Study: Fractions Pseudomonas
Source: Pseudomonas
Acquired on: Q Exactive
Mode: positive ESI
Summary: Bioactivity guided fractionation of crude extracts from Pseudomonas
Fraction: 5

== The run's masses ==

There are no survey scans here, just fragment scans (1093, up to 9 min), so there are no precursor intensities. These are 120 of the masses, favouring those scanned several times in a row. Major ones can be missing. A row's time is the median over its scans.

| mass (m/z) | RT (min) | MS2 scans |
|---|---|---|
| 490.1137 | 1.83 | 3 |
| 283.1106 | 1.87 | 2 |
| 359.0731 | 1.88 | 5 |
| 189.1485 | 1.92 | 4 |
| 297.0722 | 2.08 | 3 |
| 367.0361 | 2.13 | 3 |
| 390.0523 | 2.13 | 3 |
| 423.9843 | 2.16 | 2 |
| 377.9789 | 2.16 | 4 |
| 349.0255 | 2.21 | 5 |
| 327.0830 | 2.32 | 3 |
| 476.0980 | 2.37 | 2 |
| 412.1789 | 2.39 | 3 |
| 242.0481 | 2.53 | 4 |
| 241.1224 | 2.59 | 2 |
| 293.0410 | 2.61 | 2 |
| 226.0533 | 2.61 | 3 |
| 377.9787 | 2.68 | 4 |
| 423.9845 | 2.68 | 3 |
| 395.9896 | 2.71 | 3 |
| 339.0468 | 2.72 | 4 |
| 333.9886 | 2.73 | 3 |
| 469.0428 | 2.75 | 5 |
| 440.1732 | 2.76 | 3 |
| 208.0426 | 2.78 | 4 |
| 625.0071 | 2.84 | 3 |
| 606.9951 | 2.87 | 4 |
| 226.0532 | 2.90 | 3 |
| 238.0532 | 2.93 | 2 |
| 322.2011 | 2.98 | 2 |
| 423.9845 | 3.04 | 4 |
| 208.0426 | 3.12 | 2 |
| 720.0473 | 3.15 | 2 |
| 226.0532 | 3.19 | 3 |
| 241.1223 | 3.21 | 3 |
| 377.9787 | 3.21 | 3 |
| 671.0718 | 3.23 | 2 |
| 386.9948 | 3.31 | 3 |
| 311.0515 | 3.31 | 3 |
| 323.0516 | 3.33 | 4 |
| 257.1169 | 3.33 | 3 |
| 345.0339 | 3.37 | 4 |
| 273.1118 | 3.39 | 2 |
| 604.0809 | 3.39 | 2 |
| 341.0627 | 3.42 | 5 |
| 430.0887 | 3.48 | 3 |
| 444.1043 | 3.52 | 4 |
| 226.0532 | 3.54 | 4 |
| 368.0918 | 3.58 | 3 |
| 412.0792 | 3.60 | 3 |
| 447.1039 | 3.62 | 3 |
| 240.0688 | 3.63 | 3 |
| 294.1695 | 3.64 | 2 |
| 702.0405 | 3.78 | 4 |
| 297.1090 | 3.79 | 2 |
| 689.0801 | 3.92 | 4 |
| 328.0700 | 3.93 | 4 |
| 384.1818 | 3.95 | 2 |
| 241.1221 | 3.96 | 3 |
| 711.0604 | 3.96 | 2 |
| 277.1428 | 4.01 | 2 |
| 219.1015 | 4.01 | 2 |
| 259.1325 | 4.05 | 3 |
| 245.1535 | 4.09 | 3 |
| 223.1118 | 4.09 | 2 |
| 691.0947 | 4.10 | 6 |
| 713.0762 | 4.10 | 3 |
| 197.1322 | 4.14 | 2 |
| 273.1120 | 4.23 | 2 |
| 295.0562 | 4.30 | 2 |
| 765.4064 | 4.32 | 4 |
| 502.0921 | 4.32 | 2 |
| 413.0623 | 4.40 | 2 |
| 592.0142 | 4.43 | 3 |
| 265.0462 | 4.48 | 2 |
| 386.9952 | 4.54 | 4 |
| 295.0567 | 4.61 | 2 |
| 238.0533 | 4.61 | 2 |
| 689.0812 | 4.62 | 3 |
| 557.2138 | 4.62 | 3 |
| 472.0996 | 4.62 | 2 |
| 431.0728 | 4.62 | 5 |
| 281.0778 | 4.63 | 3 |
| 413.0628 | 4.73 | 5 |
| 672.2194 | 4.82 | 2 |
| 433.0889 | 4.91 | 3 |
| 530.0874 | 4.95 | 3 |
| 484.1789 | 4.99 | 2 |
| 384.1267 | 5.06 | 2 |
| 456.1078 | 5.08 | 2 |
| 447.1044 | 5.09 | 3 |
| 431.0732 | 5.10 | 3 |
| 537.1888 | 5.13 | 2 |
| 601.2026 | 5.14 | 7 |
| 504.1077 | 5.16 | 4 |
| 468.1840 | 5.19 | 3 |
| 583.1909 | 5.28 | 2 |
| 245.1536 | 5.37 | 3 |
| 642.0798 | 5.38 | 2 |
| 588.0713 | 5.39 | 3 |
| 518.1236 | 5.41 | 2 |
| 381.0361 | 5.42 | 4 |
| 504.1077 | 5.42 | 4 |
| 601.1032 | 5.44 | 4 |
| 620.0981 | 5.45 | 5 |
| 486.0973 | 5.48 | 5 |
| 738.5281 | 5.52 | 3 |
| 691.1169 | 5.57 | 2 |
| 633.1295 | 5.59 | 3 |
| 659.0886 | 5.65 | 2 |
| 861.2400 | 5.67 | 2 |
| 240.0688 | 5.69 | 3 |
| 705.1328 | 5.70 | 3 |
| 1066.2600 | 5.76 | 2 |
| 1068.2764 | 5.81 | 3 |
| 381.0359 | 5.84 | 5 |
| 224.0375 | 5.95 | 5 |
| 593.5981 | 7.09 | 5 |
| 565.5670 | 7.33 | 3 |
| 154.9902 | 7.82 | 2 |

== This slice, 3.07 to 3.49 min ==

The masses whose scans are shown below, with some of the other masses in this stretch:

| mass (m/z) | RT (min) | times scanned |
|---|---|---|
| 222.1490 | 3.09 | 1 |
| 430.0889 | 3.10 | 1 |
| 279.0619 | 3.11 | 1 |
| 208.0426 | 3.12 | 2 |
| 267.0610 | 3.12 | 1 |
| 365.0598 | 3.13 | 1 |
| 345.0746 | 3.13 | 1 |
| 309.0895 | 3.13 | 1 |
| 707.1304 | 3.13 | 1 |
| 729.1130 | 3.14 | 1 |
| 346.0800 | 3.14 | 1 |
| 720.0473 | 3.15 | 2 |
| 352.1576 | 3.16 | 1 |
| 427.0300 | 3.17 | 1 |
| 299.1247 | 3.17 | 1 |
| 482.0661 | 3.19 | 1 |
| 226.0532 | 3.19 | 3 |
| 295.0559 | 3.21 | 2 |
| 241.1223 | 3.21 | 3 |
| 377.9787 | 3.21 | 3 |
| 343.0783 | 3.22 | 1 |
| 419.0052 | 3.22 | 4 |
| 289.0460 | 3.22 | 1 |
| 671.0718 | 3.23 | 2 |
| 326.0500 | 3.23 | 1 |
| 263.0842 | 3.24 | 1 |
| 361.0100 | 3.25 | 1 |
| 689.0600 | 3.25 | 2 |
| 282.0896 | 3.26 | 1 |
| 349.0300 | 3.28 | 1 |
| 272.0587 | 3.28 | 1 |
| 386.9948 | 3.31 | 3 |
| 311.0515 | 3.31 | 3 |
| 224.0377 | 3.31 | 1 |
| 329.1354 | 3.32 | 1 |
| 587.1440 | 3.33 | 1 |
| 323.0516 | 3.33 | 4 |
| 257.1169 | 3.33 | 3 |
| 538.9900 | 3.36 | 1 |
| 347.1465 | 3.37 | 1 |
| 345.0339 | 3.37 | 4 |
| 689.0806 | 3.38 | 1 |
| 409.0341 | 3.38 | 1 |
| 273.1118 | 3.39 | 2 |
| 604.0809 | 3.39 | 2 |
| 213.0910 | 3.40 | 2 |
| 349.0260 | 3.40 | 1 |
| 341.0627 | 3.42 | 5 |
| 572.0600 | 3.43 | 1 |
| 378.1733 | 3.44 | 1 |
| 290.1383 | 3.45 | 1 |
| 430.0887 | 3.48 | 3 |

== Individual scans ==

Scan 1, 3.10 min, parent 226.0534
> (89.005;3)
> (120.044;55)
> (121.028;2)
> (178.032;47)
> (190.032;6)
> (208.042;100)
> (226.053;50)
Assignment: Ion C10H12NO3S+, likely [M+H]+ of C10H11NO3S; structure open. (p = 0.96).
Structure candidates for C10H11NO3S [M+H]+, most likely first: OCC1N=C(c2ccccc2O)SC1O (in silico), p=0.05 | Oc1ccccc1C1=NC(C(O)O)CS1 (in silico), p=0.04 | OCC1(O)CSC(c2ccccc2O)=N1 (in silico), p=0.03 | something else, p=0.88

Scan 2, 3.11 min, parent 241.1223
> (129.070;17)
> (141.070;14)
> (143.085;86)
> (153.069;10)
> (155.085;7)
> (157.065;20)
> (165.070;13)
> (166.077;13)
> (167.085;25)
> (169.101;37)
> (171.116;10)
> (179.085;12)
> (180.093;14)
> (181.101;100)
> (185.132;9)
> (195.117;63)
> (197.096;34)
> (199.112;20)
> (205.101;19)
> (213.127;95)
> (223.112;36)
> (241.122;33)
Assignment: Composition C16H17O2+; not identified further. (p = 1.00)

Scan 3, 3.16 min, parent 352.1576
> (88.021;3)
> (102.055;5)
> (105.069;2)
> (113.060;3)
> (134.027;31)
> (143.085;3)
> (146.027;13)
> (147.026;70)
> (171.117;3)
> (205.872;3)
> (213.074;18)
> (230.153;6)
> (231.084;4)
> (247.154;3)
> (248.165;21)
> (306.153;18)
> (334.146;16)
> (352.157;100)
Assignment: Tentative composition C18H26NO4S+. (p = 0.72)

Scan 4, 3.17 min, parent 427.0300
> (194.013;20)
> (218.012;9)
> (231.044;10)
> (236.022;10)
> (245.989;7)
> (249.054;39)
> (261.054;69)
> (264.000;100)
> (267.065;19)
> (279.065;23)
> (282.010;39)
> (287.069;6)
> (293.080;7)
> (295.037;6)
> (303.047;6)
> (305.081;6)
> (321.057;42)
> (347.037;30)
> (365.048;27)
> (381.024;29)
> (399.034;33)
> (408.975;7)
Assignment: Neutral losses: CO to 399.034, CH2O2 to 381.024.

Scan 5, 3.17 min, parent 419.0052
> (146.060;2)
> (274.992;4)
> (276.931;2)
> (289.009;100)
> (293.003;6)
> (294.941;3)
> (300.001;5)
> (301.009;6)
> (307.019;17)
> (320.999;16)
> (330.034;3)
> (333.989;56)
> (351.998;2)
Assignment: Probably not a sample metabolite as such: iron adduct ion, FeC17H15O9+. (p = 0.53)

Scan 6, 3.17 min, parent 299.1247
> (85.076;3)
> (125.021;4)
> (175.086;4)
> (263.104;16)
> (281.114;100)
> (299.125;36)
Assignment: Neutral losses: H2O to 281.114, 2 H2O to 263.104. Ranked ion formulas (unconfirmed): C16H20NaO4+ 0.17.

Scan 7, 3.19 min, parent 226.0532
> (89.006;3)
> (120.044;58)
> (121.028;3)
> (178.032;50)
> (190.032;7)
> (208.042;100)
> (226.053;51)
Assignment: Ion C10H12NO3S+, likely [M+H]+ of C10H11NO3S; structure open. (p = 0.96).
Structure candidates for C10H11NO3S [M+H]+, most likely first: OCC1N=C(c2ccccc2O)SC1O (in silico), p=0.05 | Oc1ccccc1C1=NC(C(O)O)CS1 (in silico), p=0.04 | OCC1(O)CSC(c2ccccc2O)=N1 (in silico), p=0.03 | something else, p=0.88

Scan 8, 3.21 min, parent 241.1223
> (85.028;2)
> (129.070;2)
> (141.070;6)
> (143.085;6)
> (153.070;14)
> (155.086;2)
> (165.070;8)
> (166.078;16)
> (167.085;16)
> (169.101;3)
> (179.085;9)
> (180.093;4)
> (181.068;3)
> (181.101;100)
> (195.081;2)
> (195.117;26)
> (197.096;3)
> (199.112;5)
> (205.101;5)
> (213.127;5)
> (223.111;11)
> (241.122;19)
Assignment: Composition C16H17O2+; not identified further. (p = 1.00)

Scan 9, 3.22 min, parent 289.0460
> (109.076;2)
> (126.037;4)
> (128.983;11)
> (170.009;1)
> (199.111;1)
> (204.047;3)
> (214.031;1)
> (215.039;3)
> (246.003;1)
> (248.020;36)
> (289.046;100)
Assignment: Composition C14H13N2OS2+; not identified further. (p = 0.98)

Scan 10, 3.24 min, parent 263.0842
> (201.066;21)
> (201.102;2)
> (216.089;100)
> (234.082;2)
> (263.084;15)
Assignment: Tentative composition C13H15N2O2S+. (p = 0.53)

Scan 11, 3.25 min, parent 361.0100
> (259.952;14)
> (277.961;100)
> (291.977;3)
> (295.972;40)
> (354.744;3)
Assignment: Reads as inorganic or metal-containing ion. (p = 0.65)

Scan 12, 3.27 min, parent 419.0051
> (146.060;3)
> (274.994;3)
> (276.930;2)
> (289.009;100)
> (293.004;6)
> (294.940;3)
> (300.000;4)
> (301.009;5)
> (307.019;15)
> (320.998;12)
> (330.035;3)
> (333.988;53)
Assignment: Probably not a sample metabolite as such: iron adduct ion, FeC17H15O9+. (p = 0.53)

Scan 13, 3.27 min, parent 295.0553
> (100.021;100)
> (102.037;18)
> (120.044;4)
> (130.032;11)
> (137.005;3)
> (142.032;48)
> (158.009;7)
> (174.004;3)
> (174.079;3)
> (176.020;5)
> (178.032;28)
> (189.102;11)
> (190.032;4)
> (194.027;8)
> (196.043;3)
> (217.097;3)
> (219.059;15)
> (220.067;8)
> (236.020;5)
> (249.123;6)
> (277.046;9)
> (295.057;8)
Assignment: Ion C13H15N2O2S2+, likely [M+H]+ of C13H14N2O2S2; structure open. (p = 0.86)

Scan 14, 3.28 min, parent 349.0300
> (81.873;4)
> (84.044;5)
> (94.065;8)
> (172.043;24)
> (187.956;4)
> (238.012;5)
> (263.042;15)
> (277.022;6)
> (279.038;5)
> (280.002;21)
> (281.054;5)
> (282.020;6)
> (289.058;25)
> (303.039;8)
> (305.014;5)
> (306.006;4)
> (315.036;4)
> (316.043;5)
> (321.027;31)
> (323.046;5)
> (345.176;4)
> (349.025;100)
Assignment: Fragments with one fitting formula: 94.065 C6H8N+, 84.044 C4H6NO+. Possible markers: 84.044 (glutamate or glutamine fragment).

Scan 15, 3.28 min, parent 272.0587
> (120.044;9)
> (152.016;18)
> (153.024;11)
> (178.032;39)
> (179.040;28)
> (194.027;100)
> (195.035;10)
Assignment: Ion C11H14NO5S+; neutral C11H13NO5S, RDBE 6; structure open.

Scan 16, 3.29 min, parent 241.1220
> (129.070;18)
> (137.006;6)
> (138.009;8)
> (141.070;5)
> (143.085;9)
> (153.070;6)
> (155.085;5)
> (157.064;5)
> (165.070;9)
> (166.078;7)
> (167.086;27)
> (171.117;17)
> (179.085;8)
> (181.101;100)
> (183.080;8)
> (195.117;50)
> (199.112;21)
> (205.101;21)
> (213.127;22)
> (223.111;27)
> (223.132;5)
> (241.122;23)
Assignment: Neutral losses: H2O to 223.111, CO to 213.127, CH2O2 to 195.117, C2H4O2 to 181.101. Composition C16H17O2+; not identified further. A better scan would help confirm this. (p = 0.98)

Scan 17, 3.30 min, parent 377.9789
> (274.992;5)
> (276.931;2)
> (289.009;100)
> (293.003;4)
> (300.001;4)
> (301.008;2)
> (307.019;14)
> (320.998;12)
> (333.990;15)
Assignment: Neutral losses: CO2 to 333.990. Ranked ion formulas (unconfirmed): C16H13BrNO3S+ 0.26.

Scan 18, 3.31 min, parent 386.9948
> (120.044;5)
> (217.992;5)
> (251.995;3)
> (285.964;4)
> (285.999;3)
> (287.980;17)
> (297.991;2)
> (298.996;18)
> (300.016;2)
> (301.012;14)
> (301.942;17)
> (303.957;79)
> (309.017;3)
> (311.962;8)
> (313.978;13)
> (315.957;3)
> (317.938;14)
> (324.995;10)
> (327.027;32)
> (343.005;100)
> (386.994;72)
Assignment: Neutral losses: CO2 to 343.005. Ranked ion formulas (unconfirmed): C13H11N2O8S2+ 0.72. The first would be C13H10N2O8S2 as [M+H]+.

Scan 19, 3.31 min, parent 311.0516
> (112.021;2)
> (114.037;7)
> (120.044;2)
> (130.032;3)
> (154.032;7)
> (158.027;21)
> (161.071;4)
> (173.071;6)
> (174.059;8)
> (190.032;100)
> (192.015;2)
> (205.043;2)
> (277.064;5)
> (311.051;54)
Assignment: [M+H]+ of C13H14N2O3S2, probably O=C(O)C1CSC(C2CSC(c3ccccc3O)=N2)N1. (p = 0.76).
Structure candidates for C13H14N2O3S2 [M+H]+, most likely first: O=C(O)C1CSC(C2CSC(c3ccccc3O)=N2)N1, p=0.76 | something else, p=0.24

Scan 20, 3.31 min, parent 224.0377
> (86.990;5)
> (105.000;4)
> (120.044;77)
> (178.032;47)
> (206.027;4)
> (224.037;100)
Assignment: Neutral losses: CH2O2 to 178.032. Likely Dihydroaeruginoic acid, O=C(O)C1CSC(c2ccccc2O)=N1 or a close isomer (C10H9NO3S, [M+H]+). (p = 0.75).
Structure candidates for C10H9NO3S [M+H]+, most likely first: Dihydroaeruginoic acid, O=C(O)C1CSC(c2ccccc2O)=N1, p=0.46 | something else, p=0.54

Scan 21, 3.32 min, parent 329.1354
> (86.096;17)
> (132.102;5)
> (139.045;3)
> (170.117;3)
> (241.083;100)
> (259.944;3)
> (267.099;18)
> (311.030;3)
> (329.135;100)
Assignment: Fragments with one fitting formula: 86.096 C5H12N+. Possible markers: 86.096 (leucine or isoleucine immonium). Ranked ion formulas (unconfirmed): C15H25N2O2S2+ 0.36.

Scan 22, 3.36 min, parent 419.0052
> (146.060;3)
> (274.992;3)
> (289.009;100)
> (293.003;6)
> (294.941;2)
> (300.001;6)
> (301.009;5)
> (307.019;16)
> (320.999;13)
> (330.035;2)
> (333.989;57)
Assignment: Probably not a sample metabolite as such: iron adduct ion, FeC17H15O9+. (p = 0.53)

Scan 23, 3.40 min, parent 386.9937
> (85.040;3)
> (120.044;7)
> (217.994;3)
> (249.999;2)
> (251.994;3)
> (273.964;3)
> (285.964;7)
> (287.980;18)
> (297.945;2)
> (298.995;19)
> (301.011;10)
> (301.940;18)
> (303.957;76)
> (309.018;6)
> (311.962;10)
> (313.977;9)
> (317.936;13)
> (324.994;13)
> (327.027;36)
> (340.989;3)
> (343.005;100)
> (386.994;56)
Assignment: Neutral losses: CO2 to 343.005, C2H5NO2 to 311.962. Ranked ion formulas (unconfirmed): C13H11N2O8S2+ 0.40.

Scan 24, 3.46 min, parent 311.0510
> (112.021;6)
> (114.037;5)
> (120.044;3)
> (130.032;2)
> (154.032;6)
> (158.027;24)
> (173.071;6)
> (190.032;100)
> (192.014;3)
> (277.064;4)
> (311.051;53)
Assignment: [M+H]+ of C13H14N2O3S2, probably O=C(O)C1CSC(C2CSC(c3ccccc3O)=N2)N1. (p = 0.76).
Structure candidates for C13H14N2O3S2 [M+H]+, most likely first: O=C(O)C1CSC(C2CSC(c3ccccc3O)=N2)N1, p=0.76 | something else, p=0.24

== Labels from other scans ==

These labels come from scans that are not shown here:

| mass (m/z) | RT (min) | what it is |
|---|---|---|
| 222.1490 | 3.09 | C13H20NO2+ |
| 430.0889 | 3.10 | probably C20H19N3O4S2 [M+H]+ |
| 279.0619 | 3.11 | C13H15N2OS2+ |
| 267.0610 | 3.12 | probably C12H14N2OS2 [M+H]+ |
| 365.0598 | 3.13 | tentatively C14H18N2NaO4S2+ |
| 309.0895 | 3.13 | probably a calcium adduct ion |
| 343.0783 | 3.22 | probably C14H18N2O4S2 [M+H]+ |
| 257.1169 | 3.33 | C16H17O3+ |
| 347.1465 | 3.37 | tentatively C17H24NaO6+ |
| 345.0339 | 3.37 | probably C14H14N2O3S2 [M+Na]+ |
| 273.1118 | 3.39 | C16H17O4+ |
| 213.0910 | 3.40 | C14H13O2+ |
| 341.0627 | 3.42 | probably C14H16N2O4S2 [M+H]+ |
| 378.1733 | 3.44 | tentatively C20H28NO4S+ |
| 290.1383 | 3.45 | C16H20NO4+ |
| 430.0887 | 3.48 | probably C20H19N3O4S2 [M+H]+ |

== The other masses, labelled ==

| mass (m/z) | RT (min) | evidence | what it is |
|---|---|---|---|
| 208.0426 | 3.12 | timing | probably [M+H-H2O]+ of the molecule that gives 226.0532 (C10H11NO3S) |
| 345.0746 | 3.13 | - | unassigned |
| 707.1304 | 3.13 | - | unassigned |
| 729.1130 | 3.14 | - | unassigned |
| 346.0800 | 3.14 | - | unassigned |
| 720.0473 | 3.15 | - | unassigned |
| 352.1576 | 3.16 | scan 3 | tentatively C18H26NO4S+ |
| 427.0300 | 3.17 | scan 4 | unassigned |
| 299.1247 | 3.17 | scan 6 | unassigned |
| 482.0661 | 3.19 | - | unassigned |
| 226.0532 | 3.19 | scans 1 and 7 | probably C10H11NO3S [M+H]+ |
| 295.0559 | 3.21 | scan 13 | probably C13H14N2O2S2 [M+H]+ |
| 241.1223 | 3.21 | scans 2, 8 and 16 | C16H17O2+ |
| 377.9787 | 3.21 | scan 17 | unassigned |
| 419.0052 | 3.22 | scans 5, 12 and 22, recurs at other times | probably an iron adduct ion (perhaps background, or a peak's tail) |
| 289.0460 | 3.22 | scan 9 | C14H13N2OS2+ |
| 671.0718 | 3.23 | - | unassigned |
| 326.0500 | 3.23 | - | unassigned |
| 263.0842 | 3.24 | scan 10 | tentatively C13H15N2O2S+ |
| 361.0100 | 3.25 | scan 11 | probably an inorganic or metal-containing ion |
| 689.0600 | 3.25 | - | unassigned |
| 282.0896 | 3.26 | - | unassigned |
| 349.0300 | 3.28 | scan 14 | unassigned |
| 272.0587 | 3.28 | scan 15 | C11H14NO5S+ |
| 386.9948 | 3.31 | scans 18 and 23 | unassigned |
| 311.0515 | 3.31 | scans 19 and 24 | likely O=C(O)C1CSC(C2CSC(c3ccccc3O)=N2)N1, C13H14N2O3S2 [M+H]+ |
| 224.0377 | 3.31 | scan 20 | likely Dihydroaeruginoic acid or an isomer, C10H9NO3S [M+H]+ |
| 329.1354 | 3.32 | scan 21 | unassigned |
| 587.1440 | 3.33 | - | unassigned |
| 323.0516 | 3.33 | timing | probably [M+H]+ of the molecule that gives 345.0339 (C14H14N2O3S2) |
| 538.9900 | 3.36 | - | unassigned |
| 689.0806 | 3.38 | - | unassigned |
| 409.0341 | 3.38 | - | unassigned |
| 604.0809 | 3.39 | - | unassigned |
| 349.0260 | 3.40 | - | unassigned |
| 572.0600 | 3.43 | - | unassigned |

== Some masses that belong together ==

- At 3.19 min, 2 masses probably come from one molecule, C10H11NO3S: 226.0532 [M+H]+ and 208.0426 [M+H-H2O]+.
- At 3.37 min, 2 masses probably come from one molecule, C14H14N2O3S2: 345.0339 [M+Na]+ and 323.0516 [M+H]+.